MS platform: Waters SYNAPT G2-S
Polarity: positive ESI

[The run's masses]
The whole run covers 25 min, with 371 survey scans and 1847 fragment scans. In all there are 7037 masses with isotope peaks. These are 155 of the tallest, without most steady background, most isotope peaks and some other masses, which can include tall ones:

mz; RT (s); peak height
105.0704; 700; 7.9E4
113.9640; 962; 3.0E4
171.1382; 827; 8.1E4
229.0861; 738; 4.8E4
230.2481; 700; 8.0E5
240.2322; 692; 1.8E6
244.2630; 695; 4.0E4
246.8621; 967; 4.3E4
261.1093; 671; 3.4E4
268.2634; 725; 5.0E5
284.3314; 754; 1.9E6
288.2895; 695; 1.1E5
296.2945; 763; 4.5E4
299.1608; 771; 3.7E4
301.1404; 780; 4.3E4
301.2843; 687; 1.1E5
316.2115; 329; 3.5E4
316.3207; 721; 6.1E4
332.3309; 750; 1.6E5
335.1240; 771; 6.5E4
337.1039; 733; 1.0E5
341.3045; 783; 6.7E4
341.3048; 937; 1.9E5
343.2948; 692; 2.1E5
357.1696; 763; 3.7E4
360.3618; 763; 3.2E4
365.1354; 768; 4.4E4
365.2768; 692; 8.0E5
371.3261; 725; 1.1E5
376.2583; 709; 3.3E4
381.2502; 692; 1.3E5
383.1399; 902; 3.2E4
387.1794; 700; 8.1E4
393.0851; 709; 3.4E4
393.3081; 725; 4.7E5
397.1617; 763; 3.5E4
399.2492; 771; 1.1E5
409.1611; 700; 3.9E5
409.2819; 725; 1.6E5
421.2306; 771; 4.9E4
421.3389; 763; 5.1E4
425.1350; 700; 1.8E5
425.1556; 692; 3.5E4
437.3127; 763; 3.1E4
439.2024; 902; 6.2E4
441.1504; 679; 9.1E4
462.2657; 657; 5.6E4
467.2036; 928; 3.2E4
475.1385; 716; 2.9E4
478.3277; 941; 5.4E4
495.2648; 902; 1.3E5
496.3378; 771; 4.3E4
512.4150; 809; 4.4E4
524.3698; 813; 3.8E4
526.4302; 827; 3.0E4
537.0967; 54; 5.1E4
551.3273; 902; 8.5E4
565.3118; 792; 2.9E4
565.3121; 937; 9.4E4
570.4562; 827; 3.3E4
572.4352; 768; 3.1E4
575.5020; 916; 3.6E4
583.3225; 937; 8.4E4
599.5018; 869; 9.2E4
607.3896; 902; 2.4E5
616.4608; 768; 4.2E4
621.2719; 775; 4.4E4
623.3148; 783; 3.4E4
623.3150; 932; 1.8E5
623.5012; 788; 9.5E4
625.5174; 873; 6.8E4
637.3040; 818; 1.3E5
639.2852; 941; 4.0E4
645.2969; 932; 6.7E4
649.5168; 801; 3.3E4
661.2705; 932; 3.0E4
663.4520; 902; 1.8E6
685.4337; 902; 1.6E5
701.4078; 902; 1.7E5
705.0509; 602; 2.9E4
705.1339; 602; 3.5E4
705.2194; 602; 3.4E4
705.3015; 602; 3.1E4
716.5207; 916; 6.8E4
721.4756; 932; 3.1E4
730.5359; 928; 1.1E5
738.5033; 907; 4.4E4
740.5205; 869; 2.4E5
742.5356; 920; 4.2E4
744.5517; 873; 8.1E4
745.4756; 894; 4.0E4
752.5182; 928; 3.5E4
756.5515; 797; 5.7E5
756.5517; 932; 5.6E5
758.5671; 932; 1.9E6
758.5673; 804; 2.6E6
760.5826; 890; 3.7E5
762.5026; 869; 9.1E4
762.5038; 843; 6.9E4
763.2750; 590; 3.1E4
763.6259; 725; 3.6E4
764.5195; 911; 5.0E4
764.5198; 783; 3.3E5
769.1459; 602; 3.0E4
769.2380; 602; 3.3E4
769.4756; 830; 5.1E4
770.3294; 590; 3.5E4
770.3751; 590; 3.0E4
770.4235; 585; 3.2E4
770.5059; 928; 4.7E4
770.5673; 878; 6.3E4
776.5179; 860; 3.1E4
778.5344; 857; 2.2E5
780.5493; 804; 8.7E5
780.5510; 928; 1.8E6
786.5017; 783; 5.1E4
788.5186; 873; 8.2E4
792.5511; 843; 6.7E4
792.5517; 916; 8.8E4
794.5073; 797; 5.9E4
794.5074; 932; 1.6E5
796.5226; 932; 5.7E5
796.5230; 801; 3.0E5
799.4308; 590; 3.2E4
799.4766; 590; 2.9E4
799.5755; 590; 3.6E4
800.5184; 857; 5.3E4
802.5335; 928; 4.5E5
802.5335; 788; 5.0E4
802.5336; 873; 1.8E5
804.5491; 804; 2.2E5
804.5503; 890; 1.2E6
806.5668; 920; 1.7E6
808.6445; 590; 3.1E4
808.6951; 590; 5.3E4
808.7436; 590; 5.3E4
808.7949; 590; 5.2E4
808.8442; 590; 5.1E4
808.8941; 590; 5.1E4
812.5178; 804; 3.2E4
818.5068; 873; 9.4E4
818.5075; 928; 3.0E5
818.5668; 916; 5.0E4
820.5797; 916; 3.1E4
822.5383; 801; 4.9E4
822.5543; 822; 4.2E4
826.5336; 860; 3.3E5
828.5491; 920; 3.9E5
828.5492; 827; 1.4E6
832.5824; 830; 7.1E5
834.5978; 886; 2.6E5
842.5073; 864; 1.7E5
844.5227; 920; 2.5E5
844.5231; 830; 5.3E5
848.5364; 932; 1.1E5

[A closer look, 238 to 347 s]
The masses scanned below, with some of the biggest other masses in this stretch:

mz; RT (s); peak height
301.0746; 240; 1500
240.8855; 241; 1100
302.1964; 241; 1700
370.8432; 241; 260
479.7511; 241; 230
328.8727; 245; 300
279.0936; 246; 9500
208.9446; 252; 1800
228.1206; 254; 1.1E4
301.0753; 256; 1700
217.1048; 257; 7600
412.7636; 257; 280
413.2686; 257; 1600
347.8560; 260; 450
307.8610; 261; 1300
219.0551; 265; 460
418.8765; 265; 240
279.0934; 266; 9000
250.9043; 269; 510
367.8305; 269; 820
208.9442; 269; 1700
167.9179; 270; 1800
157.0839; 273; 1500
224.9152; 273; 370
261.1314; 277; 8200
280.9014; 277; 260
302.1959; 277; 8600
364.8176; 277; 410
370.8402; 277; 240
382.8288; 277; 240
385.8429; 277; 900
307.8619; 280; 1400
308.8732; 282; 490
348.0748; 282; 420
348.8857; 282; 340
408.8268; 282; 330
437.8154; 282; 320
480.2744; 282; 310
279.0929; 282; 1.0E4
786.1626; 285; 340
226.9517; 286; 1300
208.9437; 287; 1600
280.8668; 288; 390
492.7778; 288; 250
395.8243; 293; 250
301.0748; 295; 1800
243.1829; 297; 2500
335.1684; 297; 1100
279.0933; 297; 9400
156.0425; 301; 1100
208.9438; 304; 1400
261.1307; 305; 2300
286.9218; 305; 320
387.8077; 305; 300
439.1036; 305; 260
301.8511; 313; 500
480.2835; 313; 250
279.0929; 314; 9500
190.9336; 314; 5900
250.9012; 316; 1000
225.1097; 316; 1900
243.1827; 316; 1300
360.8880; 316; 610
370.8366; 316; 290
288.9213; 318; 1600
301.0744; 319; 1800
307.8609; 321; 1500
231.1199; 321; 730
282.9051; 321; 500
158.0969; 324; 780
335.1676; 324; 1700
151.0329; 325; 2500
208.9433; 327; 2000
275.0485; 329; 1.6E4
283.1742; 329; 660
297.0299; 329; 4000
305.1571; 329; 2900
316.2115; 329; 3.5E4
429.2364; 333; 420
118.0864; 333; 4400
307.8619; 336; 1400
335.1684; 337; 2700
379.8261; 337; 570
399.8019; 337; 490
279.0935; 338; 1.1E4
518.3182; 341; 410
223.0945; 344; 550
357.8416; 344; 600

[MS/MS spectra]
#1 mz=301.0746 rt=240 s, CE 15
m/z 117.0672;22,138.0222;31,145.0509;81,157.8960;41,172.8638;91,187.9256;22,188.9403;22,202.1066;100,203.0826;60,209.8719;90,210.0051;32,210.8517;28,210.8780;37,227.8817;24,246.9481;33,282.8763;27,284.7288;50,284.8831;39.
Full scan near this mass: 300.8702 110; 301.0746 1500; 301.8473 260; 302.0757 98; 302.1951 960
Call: Composition C18H15NaOP+; not identified further. This ion alone may not settle the call. Some main peaks are unassigned, so the spectrum may be mixed.

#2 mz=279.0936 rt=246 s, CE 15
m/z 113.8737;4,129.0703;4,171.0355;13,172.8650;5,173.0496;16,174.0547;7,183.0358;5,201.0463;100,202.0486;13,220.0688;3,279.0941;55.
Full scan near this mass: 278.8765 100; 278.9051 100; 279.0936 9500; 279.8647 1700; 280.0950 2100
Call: C18H16OP+; most likely C18H15OP as [M+H]+. No structure assigned. (p = 0.93). Likely class: Benzene and substituted derivatives. A better scan would help confirm this.
Structure candidates for C18H15OP [M+H]+, most likely first:
  Triphenylphosphine oxide, O=P(c1ccccc1)(c1ccccc1)c1ccccc1: 0.10
  not listed: 0.90
Peak assignments:
  m/z 279.0941 C18H16OP+ (precursor)
  m/z 201.0463 C12H10OP+

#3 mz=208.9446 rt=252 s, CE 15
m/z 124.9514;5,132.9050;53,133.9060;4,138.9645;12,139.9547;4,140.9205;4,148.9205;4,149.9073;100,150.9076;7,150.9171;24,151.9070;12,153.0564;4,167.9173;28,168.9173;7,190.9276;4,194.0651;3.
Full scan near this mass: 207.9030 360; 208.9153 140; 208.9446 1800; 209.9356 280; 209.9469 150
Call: Likely inorganic or metal-containing ion. (p = 0.80)

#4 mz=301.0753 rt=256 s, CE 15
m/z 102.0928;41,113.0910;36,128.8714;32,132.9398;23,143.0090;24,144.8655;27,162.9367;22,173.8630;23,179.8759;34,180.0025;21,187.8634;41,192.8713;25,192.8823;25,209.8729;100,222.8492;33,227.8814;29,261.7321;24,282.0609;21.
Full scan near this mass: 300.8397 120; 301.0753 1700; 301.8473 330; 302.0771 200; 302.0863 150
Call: Ion formula probably C18H15NaOP+. This ion alone may not settle the call. Some main peaks are unassigned, so the spectrum may be mixed.

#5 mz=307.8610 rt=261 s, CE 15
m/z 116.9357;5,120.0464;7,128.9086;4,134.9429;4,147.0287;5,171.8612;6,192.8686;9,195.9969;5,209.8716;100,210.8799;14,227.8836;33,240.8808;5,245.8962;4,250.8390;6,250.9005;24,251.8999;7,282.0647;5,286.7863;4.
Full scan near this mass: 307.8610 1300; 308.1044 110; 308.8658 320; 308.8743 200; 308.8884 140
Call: Likely inorganic or metal-containing ion. A better scan would help confirm this. (p = 0.78)

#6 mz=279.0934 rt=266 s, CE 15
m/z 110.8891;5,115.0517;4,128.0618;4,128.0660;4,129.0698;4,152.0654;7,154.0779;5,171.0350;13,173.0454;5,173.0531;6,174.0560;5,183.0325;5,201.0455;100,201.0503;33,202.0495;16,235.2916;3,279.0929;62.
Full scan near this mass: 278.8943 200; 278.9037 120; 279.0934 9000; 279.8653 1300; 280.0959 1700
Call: Tentatively Triphenylphosphine oxide, O=P(c1ccccc1)(c1ccccc1)c1ccccc1 or a related isomer (C18H15OP, [M+H]+). (p = 0.51).
Structure candidates for C18H15OP [M+H]+, most likely first:
  Triphenylphosphine oxide, O=P(c1ccccc1)(c1ccccc1)c1ccccc1: 0.34
  not listed: 0.66
Peak assignments:
  m/z 279.0929 C18H16OP+ (precursor)
  m/z 201.0455 C12H10OP+

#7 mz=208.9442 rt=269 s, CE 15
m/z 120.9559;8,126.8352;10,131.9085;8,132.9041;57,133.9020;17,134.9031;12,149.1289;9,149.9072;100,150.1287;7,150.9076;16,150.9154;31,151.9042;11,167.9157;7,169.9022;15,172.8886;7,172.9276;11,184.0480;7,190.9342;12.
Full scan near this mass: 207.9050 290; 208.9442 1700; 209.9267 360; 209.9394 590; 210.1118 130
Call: Likely inorganic or metal-containing ion. (p = 0.80)

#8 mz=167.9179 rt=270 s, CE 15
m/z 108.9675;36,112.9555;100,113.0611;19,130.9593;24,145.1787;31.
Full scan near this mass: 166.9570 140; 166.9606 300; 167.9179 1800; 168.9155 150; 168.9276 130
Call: Likely inorganic or metal-containing ion. A better scan would help confirm this. (p = 0.78)

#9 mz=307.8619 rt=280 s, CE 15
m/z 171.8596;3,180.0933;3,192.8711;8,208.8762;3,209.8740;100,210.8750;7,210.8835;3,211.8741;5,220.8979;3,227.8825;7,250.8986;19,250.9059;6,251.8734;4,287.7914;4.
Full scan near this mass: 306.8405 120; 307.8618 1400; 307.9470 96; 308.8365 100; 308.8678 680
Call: Likely inorganic or metal-containing ion. (p = 0.80)

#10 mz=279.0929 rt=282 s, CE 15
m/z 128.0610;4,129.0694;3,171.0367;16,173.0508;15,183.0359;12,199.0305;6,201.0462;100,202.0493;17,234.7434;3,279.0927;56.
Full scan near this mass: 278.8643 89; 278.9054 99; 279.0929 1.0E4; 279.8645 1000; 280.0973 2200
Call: Likely Triphenylphosphine oxide, O=P(c1ccccc1)(c1ccccc1)c1ccccc1 or a close isomer (C18H15OP, [M+H]+). (p = 0.74). Likely class: Benzene and substituted derivatives.
Structure candidates for C18H15OP [M+H]+, most likely first:
  Triphenylphosphine oxide, O=P(c1ccccc1)(c1ccccc1)c1ccccc1: 0.36
  not listed: 0.64
Peak assignments:
  m/z 279.0927 C18H16OP+ (precursor)
  m/z 201.0462 C12H10OP+
  m/z 199.0305 C12H8OP+

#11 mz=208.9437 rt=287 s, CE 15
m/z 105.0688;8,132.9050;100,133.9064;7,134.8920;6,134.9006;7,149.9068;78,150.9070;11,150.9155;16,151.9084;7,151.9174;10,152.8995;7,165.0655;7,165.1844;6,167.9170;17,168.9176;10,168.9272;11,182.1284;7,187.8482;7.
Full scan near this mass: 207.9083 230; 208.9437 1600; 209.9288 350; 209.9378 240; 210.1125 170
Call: Likely inorganic or metal-containing ion. (p = 0.80)

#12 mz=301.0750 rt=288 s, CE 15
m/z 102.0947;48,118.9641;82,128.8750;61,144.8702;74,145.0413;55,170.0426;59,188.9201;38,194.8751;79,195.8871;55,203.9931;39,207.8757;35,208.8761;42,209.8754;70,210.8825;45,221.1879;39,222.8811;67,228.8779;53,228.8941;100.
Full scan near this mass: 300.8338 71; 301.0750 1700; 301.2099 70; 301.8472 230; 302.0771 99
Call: Ion formula probably C18H15NaOP+. This ion alone may not settle the call. Some main peaks are unassigned, so the spectrum may be mixed.

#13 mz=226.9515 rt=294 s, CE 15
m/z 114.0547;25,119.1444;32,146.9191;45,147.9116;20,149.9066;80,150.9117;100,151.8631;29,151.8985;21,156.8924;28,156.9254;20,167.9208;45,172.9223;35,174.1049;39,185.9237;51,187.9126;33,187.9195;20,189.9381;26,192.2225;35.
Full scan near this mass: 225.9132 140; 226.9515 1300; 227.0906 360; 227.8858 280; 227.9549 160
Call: Formula: undetermined. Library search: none. The spectrum may be mixed.

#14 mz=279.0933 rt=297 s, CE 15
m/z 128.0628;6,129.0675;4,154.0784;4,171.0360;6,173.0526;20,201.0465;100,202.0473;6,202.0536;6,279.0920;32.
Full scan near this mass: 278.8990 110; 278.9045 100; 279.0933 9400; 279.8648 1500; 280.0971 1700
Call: [M+H]+ of C18H15OP; best candidate, uncertain: Triphenylphosphine oxide, O=P(c1ccccc1)(c1ccccc1)c1ccccc1. (p = 0.70). Likely class: Benzene and substituted derivatives.
Structure candidates for C18H15OP [M+H]+, most likely first:
  Triphenylphosphine oxide, O=P(c1ccccc1)(c1ccccc1)c1ccccc1: 0.70
  not listed: 0.30
Peak assignments:
  m/z 279.0920 C18H16OP+ (precursor)
  m/z 201.0465 C12H10OP+

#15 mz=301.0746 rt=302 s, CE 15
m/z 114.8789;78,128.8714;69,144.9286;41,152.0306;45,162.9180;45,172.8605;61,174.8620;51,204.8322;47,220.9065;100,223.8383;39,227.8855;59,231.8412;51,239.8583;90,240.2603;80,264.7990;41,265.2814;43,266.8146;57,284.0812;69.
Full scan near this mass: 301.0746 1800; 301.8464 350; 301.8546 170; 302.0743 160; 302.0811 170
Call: Composition C18H15NaOP+; not identified further. This ion alone may not settle the call. Some main peaks are unassigned, so the spectrum may be mixed.

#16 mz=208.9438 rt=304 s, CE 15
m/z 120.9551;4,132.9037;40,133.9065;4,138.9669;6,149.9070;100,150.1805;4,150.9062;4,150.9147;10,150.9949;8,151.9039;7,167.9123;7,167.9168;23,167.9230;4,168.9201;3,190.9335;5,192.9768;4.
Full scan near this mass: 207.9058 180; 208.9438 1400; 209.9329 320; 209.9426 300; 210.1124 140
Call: Likely inorganic or metal-containing ion. (p = 0.80)

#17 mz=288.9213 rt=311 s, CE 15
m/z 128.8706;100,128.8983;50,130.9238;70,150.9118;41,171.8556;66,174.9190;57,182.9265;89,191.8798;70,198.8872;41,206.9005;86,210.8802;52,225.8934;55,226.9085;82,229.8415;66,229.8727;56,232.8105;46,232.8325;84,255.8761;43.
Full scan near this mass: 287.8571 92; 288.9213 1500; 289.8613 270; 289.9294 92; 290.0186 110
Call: Formula: undetermined. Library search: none.

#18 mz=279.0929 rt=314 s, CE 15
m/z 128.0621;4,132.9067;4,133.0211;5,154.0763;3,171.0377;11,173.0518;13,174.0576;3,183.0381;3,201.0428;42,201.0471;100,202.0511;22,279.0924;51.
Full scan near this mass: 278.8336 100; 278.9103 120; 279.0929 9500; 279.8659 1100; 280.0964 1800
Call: [M+H]+ of C18H15OP; best candidate, uncertain: Triphenylphosphine oxide, O=P(c1ccccc1)(c1ccccc1)c1ccccc1. (p = 0.70). Likely class: Benzene and substituted derivatives. A better scan would help confirm this.
Structure candidates for C18H15OP [M+H]+, most likely first:
  Triphenylphosphine oxide, O=P(c1ccccc1)(c1ccccc1)c1ccccc1: 0.70
  not listed: 0.30
Peak assignments:
  m/z 279.0924 C18H16OP+ (precursor)
  m/z 201.0471 C12H10OP+

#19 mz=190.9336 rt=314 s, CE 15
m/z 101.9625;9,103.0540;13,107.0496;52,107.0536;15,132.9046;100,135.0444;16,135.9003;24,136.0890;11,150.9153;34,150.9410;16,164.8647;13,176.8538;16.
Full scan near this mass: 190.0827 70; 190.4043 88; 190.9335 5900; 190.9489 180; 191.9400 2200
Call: Formula: undetermined. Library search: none.

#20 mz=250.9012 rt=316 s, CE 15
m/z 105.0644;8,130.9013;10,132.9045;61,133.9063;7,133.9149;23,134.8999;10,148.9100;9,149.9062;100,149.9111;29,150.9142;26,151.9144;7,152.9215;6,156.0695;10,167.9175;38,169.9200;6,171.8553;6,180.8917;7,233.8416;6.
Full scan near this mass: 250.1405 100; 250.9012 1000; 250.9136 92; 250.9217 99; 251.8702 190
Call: Likely inorganic or metal-containing ion. (p = 0.80) The spectrum may be mixed.

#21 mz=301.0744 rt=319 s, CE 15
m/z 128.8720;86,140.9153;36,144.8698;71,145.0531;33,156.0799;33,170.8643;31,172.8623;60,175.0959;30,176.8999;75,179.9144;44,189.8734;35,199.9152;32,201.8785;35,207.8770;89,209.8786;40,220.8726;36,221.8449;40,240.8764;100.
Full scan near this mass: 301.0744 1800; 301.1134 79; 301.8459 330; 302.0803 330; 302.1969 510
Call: Composition C18H15NaOP+; not identified further. This ion alone may not settle the call. Some main peaks are unassigned, so the spectrum may be mixed.

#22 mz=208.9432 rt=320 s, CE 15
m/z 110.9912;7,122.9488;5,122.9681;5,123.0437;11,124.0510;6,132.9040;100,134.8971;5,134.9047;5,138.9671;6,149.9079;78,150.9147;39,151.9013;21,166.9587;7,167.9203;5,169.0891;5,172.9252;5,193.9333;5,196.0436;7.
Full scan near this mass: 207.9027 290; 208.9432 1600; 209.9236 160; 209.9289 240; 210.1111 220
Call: Likely inorganic or metal-containing ion. (p = 0.80)

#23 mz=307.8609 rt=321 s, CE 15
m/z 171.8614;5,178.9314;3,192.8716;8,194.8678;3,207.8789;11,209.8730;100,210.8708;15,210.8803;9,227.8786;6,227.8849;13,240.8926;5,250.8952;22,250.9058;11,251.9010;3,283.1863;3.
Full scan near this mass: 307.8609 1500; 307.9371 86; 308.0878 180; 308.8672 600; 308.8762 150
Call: Likely inorganic or metal-containing ion. (p = 0.80)

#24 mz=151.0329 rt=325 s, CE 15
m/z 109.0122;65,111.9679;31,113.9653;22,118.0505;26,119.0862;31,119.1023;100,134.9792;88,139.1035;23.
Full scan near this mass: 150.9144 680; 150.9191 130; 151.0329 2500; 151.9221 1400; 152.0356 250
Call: Formula: undetermined. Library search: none.

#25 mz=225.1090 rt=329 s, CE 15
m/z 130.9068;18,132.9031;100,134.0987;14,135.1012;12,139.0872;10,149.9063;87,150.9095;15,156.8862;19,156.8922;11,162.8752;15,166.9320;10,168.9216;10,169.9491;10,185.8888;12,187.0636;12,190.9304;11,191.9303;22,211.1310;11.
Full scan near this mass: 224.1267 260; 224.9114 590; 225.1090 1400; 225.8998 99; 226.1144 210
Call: Formula: undetermined. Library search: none. The spectrum may be mixed.

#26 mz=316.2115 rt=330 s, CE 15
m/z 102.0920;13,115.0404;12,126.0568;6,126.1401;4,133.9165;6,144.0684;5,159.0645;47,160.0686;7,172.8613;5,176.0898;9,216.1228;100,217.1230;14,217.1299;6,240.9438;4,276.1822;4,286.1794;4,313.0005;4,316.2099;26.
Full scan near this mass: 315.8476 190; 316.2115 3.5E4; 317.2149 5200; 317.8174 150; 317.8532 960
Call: C16H30NO5+; most likely C16H29NO5 as [M+H]+. No structure assigned. (p = 0.93). Likely class: Fatty Acyls.
Structure candidates for C16H29NO5 [M+H]+, most likely first:
  COC(=O)CCC(=O)OCCN1C(C)(C)CC(O)CC1(C)C: 0.53
  C=C(CC(=O)OC)OOCCN1C(C)(C)CC(O)CC1(C)C: 0.03
  not listed: 0.44
Peak assignments:
  m/z 316.2099 C16H30NO5+ (precursor)
  m/z 276.1822 C13H26NO5+
  m/z 217.1230 C14H17O2+
  m/z 216.1228 C10H18NO4+
  m/z 159.0645 C7H11O4+
  m/z 102.0920 C5H12NO+

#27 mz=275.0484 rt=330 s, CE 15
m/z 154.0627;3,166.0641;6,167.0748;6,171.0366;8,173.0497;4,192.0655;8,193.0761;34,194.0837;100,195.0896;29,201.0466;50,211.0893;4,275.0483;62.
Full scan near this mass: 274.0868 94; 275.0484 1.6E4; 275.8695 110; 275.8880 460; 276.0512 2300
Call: [M+H]+ of C13H10N2O3S, probably Ensulizole, O=S(=O)(O)c1ccc2nc(-c3ccccc3)[nH]c2c1. (p = 0.82).
Structure candidates for C13H10N2O3S [M+H]+, most likely first:
  Ensulizole, O=S(=O)(O)c1ccc2nc(-c3ccccc3)[nH]c2c1: 0.82
  C[n+]1c2ccccc2nc2c(S(=O)(=O)[O-])cccc21: 0.03
  not listed: 0.15
Peak assignments:
  m/z 275.0483 C13H11N2O3S+ (precursor)
  m/z 194.0837 C13H10N2+•
  m/z 193.0761 C13H9N2+ from *c1ccc2nc(-c3ccccc3)[nH]c2c1

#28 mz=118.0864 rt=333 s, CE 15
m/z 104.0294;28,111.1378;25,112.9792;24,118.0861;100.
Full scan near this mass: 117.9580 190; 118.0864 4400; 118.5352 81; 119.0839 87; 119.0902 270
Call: Ion formula probably C5H12NO2+.

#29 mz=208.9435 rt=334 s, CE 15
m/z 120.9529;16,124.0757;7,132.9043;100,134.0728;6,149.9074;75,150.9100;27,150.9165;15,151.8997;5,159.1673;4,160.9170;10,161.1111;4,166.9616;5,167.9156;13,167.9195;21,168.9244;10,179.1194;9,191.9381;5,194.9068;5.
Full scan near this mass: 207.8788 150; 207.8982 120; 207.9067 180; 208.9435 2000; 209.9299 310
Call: Likely inorganic or metal-containing ion. (p = 0.80)

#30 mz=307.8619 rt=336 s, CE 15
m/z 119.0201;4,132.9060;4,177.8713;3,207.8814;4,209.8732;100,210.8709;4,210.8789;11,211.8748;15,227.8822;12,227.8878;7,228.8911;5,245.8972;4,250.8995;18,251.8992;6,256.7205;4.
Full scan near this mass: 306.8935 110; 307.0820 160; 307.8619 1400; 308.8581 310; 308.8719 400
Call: Likely inorganic or metal-containing ion. (p = 0.80)

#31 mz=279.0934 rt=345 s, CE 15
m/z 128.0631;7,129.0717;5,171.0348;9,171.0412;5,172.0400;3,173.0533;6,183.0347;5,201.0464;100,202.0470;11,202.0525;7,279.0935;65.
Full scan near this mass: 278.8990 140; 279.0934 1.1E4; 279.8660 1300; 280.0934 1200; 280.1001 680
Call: [M+H]+ of C18H15OP; best candidate, uncertain: Triphenylphosphine oxide, O=P(c1ccccc1)(c1ccccc1)c1ccccc1. (p = 0.69). Likely class: Benzene and substituted derivatives. A better scan would help confirm this.
Structure candidates for C18H15OP [M+H]+, most likely first:
  Triphenylphosphine oxide, O=P(c1ccccc1)(c1ccccc1)c1ccccc1: 0.69
  not listed: 0.31
Peak assignments:
  m/z 279.0935 C18H16OP+ (precursor)
  m/z 201.0464 C12H10OP+

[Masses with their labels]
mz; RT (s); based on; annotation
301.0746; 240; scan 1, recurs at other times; probably C18H15NaOP+ (the spectrum may be mixed) (perhaps background, or a peak's tail)
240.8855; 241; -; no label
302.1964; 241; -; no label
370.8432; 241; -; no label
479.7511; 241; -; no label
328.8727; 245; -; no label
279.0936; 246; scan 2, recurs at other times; probably C18H15OP [M+H]+ (perhaps background, or a peak's tail)
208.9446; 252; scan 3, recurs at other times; probably an inorganic or metal-containing ion (perhaps background, or a peak's tail)
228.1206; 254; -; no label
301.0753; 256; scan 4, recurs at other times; tentatively C18H15NaOP+ (the spectrum may be mixed) (perhaps background, or a peak's tail)
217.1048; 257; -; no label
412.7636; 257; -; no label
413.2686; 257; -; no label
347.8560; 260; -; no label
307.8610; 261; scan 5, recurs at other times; probably an inorganic or metal-containing ion (perhaps background, or a peak's tail)
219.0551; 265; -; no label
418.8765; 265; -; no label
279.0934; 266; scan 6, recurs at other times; tentatively Triphenylphosphine oxide or an isomer, C18H15OP [M+H]+, usually a lab contaminant (perhaps background, or a peak's tail)
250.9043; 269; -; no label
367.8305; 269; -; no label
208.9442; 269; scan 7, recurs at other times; probably an inorganic or metal-containing ion (perhaps background, or a peak's tail)
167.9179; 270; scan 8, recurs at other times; probably an inorganic or metal-containing ion (perhaps background, or a peak's tail)
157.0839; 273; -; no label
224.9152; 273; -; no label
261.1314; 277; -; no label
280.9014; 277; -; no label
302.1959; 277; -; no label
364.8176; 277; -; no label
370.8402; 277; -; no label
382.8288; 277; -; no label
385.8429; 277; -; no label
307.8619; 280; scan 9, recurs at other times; probably an inorganic or metal-containing ion (perhaps background, or a peak's tail)
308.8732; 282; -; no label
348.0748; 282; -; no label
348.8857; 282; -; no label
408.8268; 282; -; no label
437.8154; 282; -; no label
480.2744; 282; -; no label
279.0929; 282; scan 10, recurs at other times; likely Triphenylphosphine oxide or an isomer, C18H15OP [M+H]+, usually a lab contaminant (perhaps background, or a peak's tail)
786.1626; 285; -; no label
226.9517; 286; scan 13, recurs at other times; no label (perhaps background, or a peak's tail)
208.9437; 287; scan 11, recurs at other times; probably an inorganic or metal-containing ion (perhaps background, or a peak's tail)
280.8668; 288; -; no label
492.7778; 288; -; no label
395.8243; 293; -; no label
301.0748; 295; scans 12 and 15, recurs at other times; tentatively C18H15NaOP+ (the spectrum may be mixed) (perhaps background, or a peak's tail)
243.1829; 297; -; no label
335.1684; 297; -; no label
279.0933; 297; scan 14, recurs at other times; tentatively Triphenylphosphine oxide, C18H15OP [M+H]+, usually a lab contaminant (perhaps background, or a peak's tail)
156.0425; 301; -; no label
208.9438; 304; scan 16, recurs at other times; probably an inorganic or metal-containing ion (perhaps background, or a peak's tail)
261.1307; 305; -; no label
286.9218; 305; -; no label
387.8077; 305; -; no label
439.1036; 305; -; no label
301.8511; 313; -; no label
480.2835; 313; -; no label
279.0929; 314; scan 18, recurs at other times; tentatively Triphenylphosphine oxide, C18H15OP [M+H]+, usually a lab contaminant (perhaps background, or a peak's tail)
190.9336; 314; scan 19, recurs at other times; no label (perhaps background, or a peak's tail)
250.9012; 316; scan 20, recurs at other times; probably an inorganic or metal-containing ion (perhaps background, or a peak's tail)
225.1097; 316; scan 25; no label
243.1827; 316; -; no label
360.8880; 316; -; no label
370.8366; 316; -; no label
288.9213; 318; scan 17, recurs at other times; no label (perhaps background, or a peak's tail)
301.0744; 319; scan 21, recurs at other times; probably C18H15NaOP+ (the spectrum may be mixed) (perhaps background, or a peak's tail)
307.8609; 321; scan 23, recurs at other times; probably an inorganic or metal-containing ion (perhaps background, or a peak's tail)
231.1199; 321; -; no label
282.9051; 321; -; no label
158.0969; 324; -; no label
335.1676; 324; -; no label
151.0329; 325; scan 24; no label
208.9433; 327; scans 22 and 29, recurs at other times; probably an inorganic or metal-containing ion (perhaps background, or a peak's tail)
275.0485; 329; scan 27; likely Ensulizole, C13H10N2O3S [M+H]+, usually a lab contaminant
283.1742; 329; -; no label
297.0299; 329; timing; probably [M+Na]+ of the molecule that gives 275.0485 (likely Ensulizole), usually a lab contaminant
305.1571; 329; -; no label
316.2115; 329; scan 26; probably C16H29NO5 [M+H]+
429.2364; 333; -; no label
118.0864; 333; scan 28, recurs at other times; tentatively C5H12NO2+ (perhaps background, or a peak's tail)
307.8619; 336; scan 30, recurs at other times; probably an inorganic or metal-containing ion (perhaps background, or a peak's tail)
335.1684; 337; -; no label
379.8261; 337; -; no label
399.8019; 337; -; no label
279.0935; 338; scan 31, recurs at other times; tentatively Triphenylphosphine oxide, C18H15OP [M+H]+, usually a lab contaminant (perhaps background, or a peak's tail)
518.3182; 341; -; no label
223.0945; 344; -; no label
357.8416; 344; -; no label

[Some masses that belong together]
- At 329 s, 2 masses probably come from one molecule, likely Ensulizole (C13H10N2O3S), usually a lab contaminant: 275.0485 [M+H]+ and 297.0299 [M+Na]+.